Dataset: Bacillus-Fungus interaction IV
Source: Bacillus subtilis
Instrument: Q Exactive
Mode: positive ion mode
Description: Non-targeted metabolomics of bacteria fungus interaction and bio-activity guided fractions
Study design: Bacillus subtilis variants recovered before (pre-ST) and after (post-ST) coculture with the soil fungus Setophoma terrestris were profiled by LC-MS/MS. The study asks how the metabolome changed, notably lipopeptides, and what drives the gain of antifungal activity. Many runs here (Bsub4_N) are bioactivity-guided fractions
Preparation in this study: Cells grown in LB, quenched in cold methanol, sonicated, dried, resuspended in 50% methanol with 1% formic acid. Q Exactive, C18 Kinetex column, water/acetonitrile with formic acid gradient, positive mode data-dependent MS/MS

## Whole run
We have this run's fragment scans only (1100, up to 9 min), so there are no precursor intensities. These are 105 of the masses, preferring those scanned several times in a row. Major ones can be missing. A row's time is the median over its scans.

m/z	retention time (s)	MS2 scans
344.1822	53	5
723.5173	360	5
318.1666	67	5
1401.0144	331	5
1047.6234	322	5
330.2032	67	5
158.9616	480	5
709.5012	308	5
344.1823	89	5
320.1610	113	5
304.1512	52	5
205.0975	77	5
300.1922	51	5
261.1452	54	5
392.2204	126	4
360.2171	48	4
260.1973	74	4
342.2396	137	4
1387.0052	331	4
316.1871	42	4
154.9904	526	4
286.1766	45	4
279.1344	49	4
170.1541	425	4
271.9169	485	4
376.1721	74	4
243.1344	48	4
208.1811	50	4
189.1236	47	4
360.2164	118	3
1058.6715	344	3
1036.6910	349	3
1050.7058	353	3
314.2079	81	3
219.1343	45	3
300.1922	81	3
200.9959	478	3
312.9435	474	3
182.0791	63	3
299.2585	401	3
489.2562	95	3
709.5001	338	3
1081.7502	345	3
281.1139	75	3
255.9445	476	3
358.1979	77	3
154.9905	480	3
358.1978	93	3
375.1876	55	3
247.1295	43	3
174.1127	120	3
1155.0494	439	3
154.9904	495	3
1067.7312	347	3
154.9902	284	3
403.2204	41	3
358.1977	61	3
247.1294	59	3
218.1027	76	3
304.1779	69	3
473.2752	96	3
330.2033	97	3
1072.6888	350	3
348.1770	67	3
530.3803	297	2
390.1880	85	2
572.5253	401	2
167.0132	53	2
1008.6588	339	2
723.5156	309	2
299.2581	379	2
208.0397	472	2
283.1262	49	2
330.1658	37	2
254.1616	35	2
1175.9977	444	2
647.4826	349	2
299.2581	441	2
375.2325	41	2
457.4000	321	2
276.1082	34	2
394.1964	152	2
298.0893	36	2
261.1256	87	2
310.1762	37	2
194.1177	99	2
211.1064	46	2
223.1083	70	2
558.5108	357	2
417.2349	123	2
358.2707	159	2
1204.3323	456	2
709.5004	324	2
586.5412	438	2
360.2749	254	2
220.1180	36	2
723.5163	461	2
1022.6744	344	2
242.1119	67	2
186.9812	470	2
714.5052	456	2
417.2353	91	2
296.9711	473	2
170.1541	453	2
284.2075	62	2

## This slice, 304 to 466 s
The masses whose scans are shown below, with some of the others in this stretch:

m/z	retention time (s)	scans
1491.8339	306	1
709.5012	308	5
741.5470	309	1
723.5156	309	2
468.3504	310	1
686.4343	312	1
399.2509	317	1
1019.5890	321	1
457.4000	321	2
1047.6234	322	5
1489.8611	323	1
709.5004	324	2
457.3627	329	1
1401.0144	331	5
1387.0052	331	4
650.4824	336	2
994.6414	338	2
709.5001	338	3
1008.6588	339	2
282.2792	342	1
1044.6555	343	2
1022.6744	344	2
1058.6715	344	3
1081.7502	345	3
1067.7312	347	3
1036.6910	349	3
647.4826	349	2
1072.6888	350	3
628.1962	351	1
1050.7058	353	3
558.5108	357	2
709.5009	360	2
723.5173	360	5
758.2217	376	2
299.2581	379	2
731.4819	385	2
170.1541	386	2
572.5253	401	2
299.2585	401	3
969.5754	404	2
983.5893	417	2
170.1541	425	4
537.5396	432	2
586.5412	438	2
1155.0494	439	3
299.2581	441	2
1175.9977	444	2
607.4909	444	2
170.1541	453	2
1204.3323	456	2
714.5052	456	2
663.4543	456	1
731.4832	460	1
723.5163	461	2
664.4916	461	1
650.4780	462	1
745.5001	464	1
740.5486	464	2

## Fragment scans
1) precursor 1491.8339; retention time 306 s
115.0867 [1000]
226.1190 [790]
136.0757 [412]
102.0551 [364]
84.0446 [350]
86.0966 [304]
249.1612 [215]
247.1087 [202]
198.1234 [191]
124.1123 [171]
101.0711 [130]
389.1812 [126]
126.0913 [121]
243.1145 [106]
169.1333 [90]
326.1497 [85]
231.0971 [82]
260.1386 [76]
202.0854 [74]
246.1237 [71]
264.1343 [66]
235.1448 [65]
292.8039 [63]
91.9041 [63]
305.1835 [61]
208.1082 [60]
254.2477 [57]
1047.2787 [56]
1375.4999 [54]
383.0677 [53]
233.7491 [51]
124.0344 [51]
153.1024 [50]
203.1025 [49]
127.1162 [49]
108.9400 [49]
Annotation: Likely formula C74H114N12O20 ([M+H]+, ion C74H115N12O20+). (p = 0.95).
Peak formulas, by exact mass:
84.0446: C4H6NO+
86.0966: C5H12N+
101.0711: C4H9N2O+
102.0551: C4H8NO2+
115.0867: C5H11N2O+
124.1123: C8H14N+
126.0913: C7H12NO+
136.0757: C8H10NO+
153.1024: C8H13N2O+
169.1333: C9H17N2O+
198.1234: C9H16N3O2+
203.1025: C8H15N2O4+
208.1082: C10H14N3O2+
226.1190: C10H16N3O3+
231.0971: C9H15N2O5+
235.1448: C13H19N2O2+
246.1237: C13H16N3O2+
247.1087: C13H15N2O3+
249.1612: C14H21N2O2+
254.2477: C16H32NO+
264.1343: C13H18N3O3+
326.1497: C18H20N3O3+

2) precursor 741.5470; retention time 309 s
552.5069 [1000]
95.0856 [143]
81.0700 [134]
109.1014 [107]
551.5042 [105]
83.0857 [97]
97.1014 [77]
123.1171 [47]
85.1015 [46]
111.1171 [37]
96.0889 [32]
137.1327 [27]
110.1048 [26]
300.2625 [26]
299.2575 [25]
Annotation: Best ion formula, uncertain: C38H79NO10P+. The selected precursor is its M+1 isotope peak.

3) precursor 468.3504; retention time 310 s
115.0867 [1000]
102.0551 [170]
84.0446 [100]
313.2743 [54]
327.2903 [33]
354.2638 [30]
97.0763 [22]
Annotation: Low-mass fragments fit 115.0867 C5H11N2O+, 102.0551 C4H8NO2+, 84.0446 C4H6NO+.

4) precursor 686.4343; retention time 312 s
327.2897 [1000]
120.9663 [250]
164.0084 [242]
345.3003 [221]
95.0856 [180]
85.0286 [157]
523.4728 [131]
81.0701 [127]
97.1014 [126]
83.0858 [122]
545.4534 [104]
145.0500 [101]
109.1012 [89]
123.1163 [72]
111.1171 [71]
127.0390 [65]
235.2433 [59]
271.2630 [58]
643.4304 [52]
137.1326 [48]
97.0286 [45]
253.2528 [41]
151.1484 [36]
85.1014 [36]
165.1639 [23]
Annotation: Best ion formula, uncertain: C32H64NO14+.
Peak formulas, by exact mass:
81.0701: C6H9+
83.0858: C6H11+
85.0286: C4H5O2+
95.0856: C7H11+
97.0286: C5H5O2+
97.1014: C7H13+
109.1012: C8H13+
111.1171: C8H15+
123.1163: C9H15+
127.0390: C6H7O3+
137.1326: C10H17+
145.0500: C6H9O4+
235.2433: C17H31+
253.2528: C17H33O+
271.2630: C17H35O2+
327.2897: C20H39O3+
345.3003: C20H41O4+
643.4304: C31H63O13+

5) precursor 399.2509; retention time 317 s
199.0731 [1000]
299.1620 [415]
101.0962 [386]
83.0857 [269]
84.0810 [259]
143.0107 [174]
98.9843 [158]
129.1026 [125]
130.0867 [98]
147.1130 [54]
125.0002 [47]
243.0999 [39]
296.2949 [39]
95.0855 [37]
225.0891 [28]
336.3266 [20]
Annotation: Low-mass fragments fit 147.1130 C6H15N2O2+, 130.0867 C6H12NO2+, 129.1026 C6H13N2O+, 101.0962 C6H13O+, 84.0810 C5H10N+, 83.0857 C6H11+. Possible markers: 84.0810 (lysine or pipecolate immonium).

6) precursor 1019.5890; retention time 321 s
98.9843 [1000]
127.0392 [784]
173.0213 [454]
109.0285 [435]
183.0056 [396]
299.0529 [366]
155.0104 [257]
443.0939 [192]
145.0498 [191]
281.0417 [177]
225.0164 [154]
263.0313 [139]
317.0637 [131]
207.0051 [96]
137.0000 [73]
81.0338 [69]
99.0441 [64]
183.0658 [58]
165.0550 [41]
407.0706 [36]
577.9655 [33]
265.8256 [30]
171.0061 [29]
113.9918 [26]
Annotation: Low-mass fragments fit 127.0392 C6H7O3+, 109.0285 C6H5O2+, 81.0338 C5H5O+.

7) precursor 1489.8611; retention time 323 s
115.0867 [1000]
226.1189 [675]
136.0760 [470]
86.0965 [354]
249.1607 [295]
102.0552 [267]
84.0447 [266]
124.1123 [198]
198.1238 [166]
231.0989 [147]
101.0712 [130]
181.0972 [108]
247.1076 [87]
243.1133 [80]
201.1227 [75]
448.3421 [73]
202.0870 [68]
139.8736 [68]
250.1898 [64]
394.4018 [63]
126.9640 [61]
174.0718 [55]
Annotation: Tentatively SNA-60-367-23, CCC(C)C1NC(=O)C(Cc2ccc(O)cc2)NC(=O)C(CCC(N)=O)NC(=O)C2CCCN2C(=O)C(C(C)C)NC(=O)C(CCC(=O)O)NC(=O)C(C(C)O)NC(=O)C(NC(=O)C(CCCN)NC(=O)C(CCC(=O)O)NC(=O)CCCCCCCCCCCCCC(C)C)Cc2ccc(cc2)OC1=O or a related isomer (C75H116N12O19, [M+H]+). (p = 0.52). Likely class: Peptidomimetics.
Peak formulas, by exact mass:
84.0447: C4H6NO+
86.0965: C5H12N+
101.0712: C4H9N2O+
102.0552: C4H8NO2+
115.0867: C5H11N2O+
124.1123: C8H14N+
136.0760: C8H10NO+
181.0972: C9H13N2O2+
198.1238: C9H16N3O2+
202.0870: C12H12NO2+
226.1189: C10H16N3O3+
243.1133: C14H15N2O2+
247.1076: C13H15N2O3+
249.1607: C14H21N2O2+
Structure candidates for C75H116N12O19 [M+H]+, most likely first:
SNA-60-367-23, CCC(C)C1NC(=O)C(Cc2ccc(O)cc2)NC(=O)C(CCC(N)=O)NC(=O)C2CCCN2C(=O)C(C(C)C)NC(=O)C(CCC(=O)O)NC(=O)C(C(C)O)NC(=O)C(NC(=O)C(CCCN)NC(=O)C(CCC(=O)O)NC(=O)CCCCCCCCCCCCCC(C)C)Cc2ccc(cc2)OC1=O, p=0.16
SNA-60-367-21, CCC(C)CCCCCCCCCCCCC(=O)NC(CCC(=O)O)C(=O)NC(CCCN)C(=O)NC1Cc2ccc(cc2)OC(=O)C(C(C)CC)NC(=O)C(Cc2ccc(O)cc2)NC(=O)C(CCC(N)=O)NC(=O)C2CCCN2C(=O)C(C(C)C)NC(=O)C(CCC(=O)O)NC(=O)C(C(C)O)NC1=O, p=0.07
not listed, p=0.77

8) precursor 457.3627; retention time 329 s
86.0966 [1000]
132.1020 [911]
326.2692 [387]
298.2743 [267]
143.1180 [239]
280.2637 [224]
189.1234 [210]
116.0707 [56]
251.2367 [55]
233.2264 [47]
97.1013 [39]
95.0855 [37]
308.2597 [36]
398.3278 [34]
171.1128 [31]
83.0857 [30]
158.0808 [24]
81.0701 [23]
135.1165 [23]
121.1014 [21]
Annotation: Likely formula C25H48N2O5 ([M+H]+, ion C25H49N2O5+). (p = 0.79).
Peak formulas, by exact mass:
86.0966: C5H12N+
116.0707: C5H10NO2+
132.1020: C6H14NO2+
143.1180: C7H15N2O+
189.1234: C8H17N2O3+
233.2264: C17H29+
251.2367: C17H31O+
280.2637: C18H34NO+
298.2743: C18H36NO2+
326.2692: C19H36NO3+

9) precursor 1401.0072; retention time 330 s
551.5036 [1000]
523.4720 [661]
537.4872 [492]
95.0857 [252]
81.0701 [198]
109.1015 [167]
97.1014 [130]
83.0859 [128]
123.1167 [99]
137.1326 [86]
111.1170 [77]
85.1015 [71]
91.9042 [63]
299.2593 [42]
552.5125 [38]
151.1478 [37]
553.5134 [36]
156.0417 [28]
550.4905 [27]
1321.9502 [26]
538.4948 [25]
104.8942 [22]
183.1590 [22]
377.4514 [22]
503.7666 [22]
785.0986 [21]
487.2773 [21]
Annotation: Low-mass fragments fit 137.1326 C10H17+, 123.1167 C9H15+, 111.1170 C8H15+, 109.1015 C8H13+, 97.1014 C7H13+, 95.0857 C7H11+, 85.1015 C6H13+, 83.0859 C6H11+, 81.0701 C6H9+.

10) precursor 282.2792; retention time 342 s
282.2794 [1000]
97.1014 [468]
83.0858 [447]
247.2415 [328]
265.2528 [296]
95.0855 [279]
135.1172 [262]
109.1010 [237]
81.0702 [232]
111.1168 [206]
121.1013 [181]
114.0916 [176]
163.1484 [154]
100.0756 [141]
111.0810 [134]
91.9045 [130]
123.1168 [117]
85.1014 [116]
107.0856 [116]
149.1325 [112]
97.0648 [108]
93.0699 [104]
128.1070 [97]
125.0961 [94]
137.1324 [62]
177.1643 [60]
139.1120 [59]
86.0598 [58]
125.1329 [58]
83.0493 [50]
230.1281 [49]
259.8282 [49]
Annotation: Tentatively the lipid FA 18:1 amide (C18H35NO, [M+H]+). (p = 0.52).
Peak formulas, by exact mass:
81.0702: C6H9+
83.0493: C5H7O+
83.0858: C6H11+
85.1014: C6H13+
86.0598: C4H8NO+
93.0699: C7H9+
95.0855: C7H11+
97.0648: C6H9O+
97.1014: C7H13+
100.0756: C5H10NO+
107.0856: C8H11+
109.1010: C8H13+
111.0810: C7H11O+
111.1168: C8H15+
114.0916: C6H12NO+
121.1013: C9H13+
123.1168: C9H15+
125.0961: C8H13O+
125.1329: C9H17+
128.1070: C7H14NO+
135.1172: C10H15+
137.1324: C10H17+
139.1120: C9H15O+
149.1325: C11H17+
247.2415: C18H31+
265.2528: C18H33O+
282.2794: precursor

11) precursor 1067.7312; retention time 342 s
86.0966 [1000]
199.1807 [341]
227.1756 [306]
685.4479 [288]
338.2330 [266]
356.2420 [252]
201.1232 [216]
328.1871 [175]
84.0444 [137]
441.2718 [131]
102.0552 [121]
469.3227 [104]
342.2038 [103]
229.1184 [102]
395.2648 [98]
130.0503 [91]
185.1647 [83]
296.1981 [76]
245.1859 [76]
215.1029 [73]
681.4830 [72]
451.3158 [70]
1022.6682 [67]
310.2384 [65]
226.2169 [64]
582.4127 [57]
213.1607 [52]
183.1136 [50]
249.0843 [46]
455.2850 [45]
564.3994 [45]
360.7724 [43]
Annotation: Surfactin D, CC(C)CCCCCCCCCCC1CC(=O)NC(CCC(=O)O)C(=O)NC(CC(C)C)C(=O)NC(CC(C)C)C(=O)NC(C(C)C)C(=O)NC(CC(=O)O)C(=O)NC(CC(C)C)C(=O)NC(CC(C)C)C(=O)O1 or a close isomer (C54H95N7O13, [M+NH4]+). (p = 0.97). Likely class: Peptidomimetics.
Peak formulas, by exact mass:
84.0444: C4H6NO+
86.0966: C5H12N+
102.0552: C4H8NO2+
130.0503: C5H8NO3+
183.1136: C9H15N2O2+
185.1647: C10H21N2O+
199.1807: C11H23N2O+
201.1232: C9H17N2O3+
213.1607: C11H21N2O2+
215.1029: C9H15N2O4+
226.2169: C14H28NO+
227.1756: C12H23N2O2+
229.1184: C10H17N2O4+
245.1859: C12H25N2O3+
296.1981: C15H26N3O3+
310.2384: C18H32NO3+

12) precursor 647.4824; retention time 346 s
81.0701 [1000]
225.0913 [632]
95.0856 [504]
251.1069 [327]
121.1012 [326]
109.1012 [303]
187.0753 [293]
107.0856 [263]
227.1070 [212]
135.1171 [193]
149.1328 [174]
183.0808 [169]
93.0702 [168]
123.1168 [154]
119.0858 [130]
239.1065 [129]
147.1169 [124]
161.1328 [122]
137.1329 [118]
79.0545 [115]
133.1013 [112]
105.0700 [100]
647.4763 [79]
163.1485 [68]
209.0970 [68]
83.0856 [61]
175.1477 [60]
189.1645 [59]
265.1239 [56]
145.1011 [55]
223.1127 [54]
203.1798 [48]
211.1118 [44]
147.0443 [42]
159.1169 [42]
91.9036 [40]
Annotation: Best ion formula, uncertain: C46H63O2+. (p = 0.58).
Peak formulas, by exact mass:
79.0545: C6H7+
81.0701: C6H9+
83.0856: C6H11+
93.0702: C7H9+
95.0856: C7H11+
105.0700: C8H9+
107.0856: C8H11+
109.1012: C8H13+
119.0858: C9H11+
121.1012: C9H13+
123.1168: C9H15+
133.1013: C10H13+
135.1171: C10H15+
137.1329: C10H17+
145.1011: C11H13+
147.0443: C9H7O2+
147.1169: C11H15+
149.1328: C11H17+
159.1169: C12H15+
161.1328: C12H17+
163.1485: C12H19+
175.1477: C13H19+
183.0808: C13H11O+
187.0753: C12H11O2+
189.1645: C14H21+
203.1798: C15H23+
209.0970: C15H13O+
211.1118: C15H15O+
223.1127: C16H15O+
225.0913: C15H13O2+
227.1070: C15H15O2+
239.1065: C16H15O2+
251.1069: C17H15O2+
265.1239: C18H17O2+
647.4763: precursor

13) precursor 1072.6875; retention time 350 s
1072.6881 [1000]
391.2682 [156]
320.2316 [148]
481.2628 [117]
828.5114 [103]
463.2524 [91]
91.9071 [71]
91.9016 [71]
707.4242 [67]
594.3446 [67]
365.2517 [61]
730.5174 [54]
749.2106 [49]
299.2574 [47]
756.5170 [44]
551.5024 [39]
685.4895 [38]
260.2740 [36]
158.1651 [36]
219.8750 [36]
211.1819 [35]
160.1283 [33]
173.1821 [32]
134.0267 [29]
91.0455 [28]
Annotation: Comes out with scan 11, and together they fit one molecule, C54H95N7O13, as [M+NH4]+ there and [M+Na]+ here. That would make the ion C54H95N7NaO13+.
Peak formulas, by exact mass:
158.1651: C8H20N3+
211.1819: C12H23N2O+
320.2316: C16H31N3NaO2+
1072.6881: precursor
Structure candidates for C54H95N7O13 [M+Na]+, most likely first:
Surfactin D, CC(C)CCCCCCCCCCC1CC(=O)NC(CCC(=O)O)C(=O)NC(CC(C)C)C(=O)NC(CC(C)C)C(=O)NC(C(C)C)C(=O)NC(CC(=O)O)C(=O)NC(CC(C)C)C(=O)NC(CC(C)C)C(=O)O1, p=0.27
CCCC1NC(=O)C(CCC(=O)O)NC(=O)CC(CCCCCCCCCCCC(C)C)OC(=O)C(C(C)C)NC(=O)C(CC(C)C)NC(=O)C(CC(=O)O)NC(=O)C(CC(C)C)NC(=O)C(CC(C)C)NC1=O, p=0.07
CCC(C)CCCCCCCCC1CC(=O)NC(CCC(=O)OC)C(=O)NC(CC(C)C)C(=O)NC(CC(C)C)C(=O)NC(C(C)C)C(=O)NC(CC(=O)O)C(=O)NC(CC(C)C)C(=O)NC(CC(C)C)C(=O)O1, p=0.06
CCCCCCCCCCCCCC1CC(=O)NC(CCC(=O)O)C(=O)NC(CC(C)C)C(=O)NC(CC(C)C)C(=O)NC(C(C)C)C(=O)NC(CC(=O)O)C(=O)NC(CC(C)C)C(=O)NC(CC(C)C)C(=O)O1 (in silico), p=0.04
CCC(C)C1NC(=O)C(CC(C)C)NC(=O)C(CC(=O)O)NC(=O)C(C(C)C)NC(=O)C(CC(C)C)NC(=O)C(CC(C)C)NC(=O)C(CCC(=O)O)NC(=O)CC(CCCCCCCCCCC(C)C)OC1=O (in silico), p=0.04
not listed, p=0.52

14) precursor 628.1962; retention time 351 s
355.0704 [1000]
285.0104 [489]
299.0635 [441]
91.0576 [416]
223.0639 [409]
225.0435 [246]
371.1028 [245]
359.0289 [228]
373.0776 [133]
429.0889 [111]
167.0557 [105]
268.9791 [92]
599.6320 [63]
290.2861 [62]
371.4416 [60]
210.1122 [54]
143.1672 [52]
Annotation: Likely siloxane background ion. (p = 0.95)

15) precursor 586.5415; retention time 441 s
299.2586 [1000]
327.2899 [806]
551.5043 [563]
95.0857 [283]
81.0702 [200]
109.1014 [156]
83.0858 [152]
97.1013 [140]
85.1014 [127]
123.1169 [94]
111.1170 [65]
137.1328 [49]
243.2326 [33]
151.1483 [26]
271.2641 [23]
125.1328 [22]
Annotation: Lipid: DG 15:0_17:0 (C35H68O5, [M+NH4]+). Branching and the place of the chain on the backbone are not determined.
Peak formulas, by exact mass:
81.0702: C6H9+
83.0858: C6H11+
85.1014: C6H13+
95.0857: C7H11+
97.1013: C7H13+
109.1014: C8H13+
111.1170: C8H15+
123.1169: C9H15+
137.1328: C10H17+
299.2586: C18H35O3+
327.2899: C20H39O3+
551.5043: C35H67O4+

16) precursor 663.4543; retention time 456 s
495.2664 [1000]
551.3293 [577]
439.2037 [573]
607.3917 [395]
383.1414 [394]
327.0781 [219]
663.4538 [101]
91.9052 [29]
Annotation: [M+H]+, C42H63O4P, CC(C)(C)c1ccc(OP(=O)(Oc2ccc(C(C)(C)C)cc2C(C)(C)C)Oc2ccc(C(C)(C)C)cc2C(C)(C)C)c(C(C)(C)C)c1, Tris(2,4-di-tert-butylphenyl)phosphate [level 2].
Peak formulas, by exact mass:
383.1414: C22H24O4P+
439.2037: C26H32O4P+
495.2664: C30H40O4P+
551.3293: C34H48O4P+
607.3917: C38H56O4P+
663.4538: precursor

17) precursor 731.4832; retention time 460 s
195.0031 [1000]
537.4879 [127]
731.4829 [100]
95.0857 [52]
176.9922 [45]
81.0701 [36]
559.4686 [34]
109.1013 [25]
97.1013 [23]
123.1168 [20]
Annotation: Likely formula C37H73O10P ([M+Na]+, ion C37H73NaO10P+). (p = 0.98).
Peak formulas, by exact mass:
95.0857: C7H11+
176.9922: C3H7NaO5P+
195.0031: C3H9NaO6P+
731.4829: precursor

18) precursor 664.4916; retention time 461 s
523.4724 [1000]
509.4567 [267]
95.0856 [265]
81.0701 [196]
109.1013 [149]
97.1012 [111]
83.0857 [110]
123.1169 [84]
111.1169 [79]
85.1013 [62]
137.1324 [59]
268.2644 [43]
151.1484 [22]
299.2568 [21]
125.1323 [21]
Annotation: PE 30:0, C35H70NO8P, [M+H]+; phosphatidylethanolamine by its class-specific fragments.
Peak formulas, by exact mass:
81.0701: C6H9+
83.0857: C6H11+
85.1013: C6H13+
95.0856: C7H11+
97.1012: C7H13+
109.1013: C8H13+
111.1169: C8H15+
123.1169: C9H15+
137.1324: C10H17+
268.2644: C17H34NO+
509.4567: C32H61O4+
523.4724: C33H63O4+

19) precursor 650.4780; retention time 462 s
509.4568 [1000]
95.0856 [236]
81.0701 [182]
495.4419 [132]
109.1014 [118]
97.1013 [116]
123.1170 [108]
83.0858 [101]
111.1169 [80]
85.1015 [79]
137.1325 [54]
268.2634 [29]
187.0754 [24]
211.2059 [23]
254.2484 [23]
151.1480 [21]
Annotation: Level 3: PE 29:0 | C34H68NO8P | [M+H]+. Sum composition; the individual chains are not resolved.
Peak formulas, by exact mass:
81.0701: C6H9+
83.0858: C6H11+
85.1015: C6H13+
95.0856: C7H11+
97.1013: C7H13+
109.1014: C8H13+
111.1169: C8H15+
123.1170: C9H15+
137.1325: C10H17+
495.4419: C31H59O4+
509.4568: C32H61O4+

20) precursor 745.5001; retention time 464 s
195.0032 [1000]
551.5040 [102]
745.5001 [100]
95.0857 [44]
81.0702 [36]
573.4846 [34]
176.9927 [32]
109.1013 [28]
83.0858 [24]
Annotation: Likely formula C38H75O10P ([M+Na]+, ion C38H75NaO10P+). (p = 0.99).
Peak formulas, by exact mass:
95.0857: C7H11+
195.0032: C3H9NaO6P+
745.5001: precursor

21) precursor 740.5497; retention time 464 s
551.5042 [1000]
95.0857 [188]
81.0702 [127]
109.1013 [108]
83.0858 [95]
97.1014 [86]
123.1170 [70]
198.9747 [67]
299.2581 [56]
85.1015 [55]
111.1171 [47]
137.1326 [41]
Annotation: Likely formula C38H75O10P ([M+NH4]+, ion C38H79NO10P+). (p = 0.95).
Peak formulas, by exact mass:
81.0702: C6H9+
83.0858: C6H11+
85.1015: C6H13+
95.0857: C7H11+
97.1014: C7H13+
109.1013: C8H13+
111.1171: C8H15+
123.1170: C9H15+
137.1326: C10H17+
299.2581: C18H35O3+
551.5042: C35H67O4+

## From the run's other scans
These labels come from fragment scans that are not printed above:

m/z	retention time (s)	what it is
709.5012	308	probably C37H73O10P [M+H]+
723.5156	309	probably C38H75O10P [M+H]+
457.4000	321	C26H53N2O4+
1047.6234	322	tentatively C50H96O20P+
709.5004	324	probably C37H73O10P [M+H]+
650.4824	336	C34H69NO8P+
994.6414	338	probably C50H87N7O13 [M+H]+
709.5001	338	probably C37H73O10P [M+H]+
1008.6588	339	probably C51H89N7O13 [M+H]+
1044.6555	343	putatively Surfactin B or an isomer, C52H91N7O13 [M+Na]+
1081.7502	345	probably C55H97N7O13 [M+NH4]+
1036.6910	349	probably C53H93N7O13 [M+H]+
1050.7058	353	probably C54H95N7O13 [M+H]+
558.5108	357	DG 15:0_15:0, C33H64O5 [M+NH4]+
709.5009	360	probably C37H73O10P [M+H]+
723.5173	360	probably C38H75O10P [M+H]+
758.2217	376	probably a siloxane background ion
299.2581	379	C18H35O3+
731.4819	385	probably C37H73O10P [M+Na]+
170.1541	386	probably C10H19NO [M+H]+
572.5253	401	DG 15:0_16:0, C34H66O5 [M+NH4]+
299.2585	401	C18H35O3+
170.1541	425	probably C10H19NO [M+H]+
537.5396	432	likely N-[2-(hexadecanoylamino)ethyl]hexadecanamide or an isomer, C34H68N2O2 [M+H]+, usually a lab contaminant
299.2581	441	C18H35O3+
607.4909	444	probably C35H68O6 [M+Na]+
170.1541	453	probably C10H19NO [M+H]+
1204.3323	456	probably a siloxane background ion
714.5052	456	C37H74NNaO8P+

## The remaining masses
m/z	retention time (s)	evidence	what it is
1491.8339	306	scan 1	probably C74H114N12O20 [M+H]+
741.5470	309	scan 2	perhaps an isotope peak of C38H79NO10P+
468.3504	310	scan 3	unlabelled
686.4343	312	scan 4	tentatively C32H64NO14+
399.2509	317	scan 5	unlabelled
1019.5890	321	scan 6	unlabelled
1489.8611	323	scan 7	tentatively SNA-60-367-23 or an isomer, C75H116N12O19 [M+H]+
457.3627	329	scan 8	probably C25H48N2O5 [M+H]+
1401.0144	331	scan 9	unlabelled
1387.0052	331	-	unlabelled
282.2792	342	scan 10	tentatively FA 18:1 amide, C18H35NO [M+H]+, usually a lab contaminant
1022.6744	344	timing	probably [M+H]+ of the molecule that gives 1044.6555 (putatively Surfactin B or an isomer)
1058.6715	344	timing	probably [M+Na]+ of the molecule that gives 1036.6910 (C53H93N7O13)
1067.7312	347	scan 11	Surfactin D or an isomer, C54H95N7O13 [M+NH4]+
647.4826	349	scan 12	tentatively C46H63O2+
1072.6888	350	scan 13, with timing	probably [M+Na]+ of the molecule that gives 1067.7312 (Surfactin D or an isomer)
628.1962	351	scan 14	probably a siloxane background ion
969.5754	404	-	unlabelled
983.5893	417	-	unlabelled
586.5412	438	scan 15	DG 15:0_17:0, C35H68O5 [M+NH4]+
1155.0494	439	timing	probably [2M+NH4]+ of the molecule that gives 586.5412 (DG 15:0_17:0)
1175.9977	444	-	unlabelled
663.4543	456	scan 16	putatively Tris(2,4-di-tert-butylphenyl)phosphate, C42H63O4P [M+H]+, usually a lab contaminant
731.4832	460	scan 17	probably C37H73O10P [M+Na]+
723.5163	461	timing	probably [M+H]+ of the molecule that gives 745.5001 (C38H75O10P)
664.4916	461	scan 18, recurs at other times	PE 30:0, C35H70NO8P [M+H]+ (perhaps background, or a peak's tail)
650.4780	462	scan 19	PE 29:0, C34H68NO8P [M+H]+
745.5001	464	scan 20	probably C38H75O10P [M+Na]+
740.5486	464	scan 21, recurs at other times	probably C38H75O10P [M+NH4]+ (perhaps background, or a peak's tail)

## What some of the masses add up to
- At 343 s, 2 masses probably come from one molecule, putatively Surfactin B or an isomer (C52H91N7O13): 1044.6555 [M+Na]+ and 1022.6744 [M+H]+.
- At 347 s, 2 masses probably come from one molecule, Surfactin D or an isomer (C54H95N7O13): 1067.7312 [M+NH4]+ and 1072.6888 [M+Na]+.
- At 349 s, 2 masses probably come from one molecule, C53H93N7O13: 1036.6910 [M+H]+ and 1058.6715 [M+Na]+.
- At 438 s, 2 masses probably come from one molecule, DG 15:0_17:0 (C35H68O5): 586.5412 [M+NH4]+ and 1155.0494 [2M+NH4]+.
- At 464 s, 2 masses probably come from one molecule, C38H75O10P: 745.5001 [M+Na]+ and 723.5163 [M+H]+.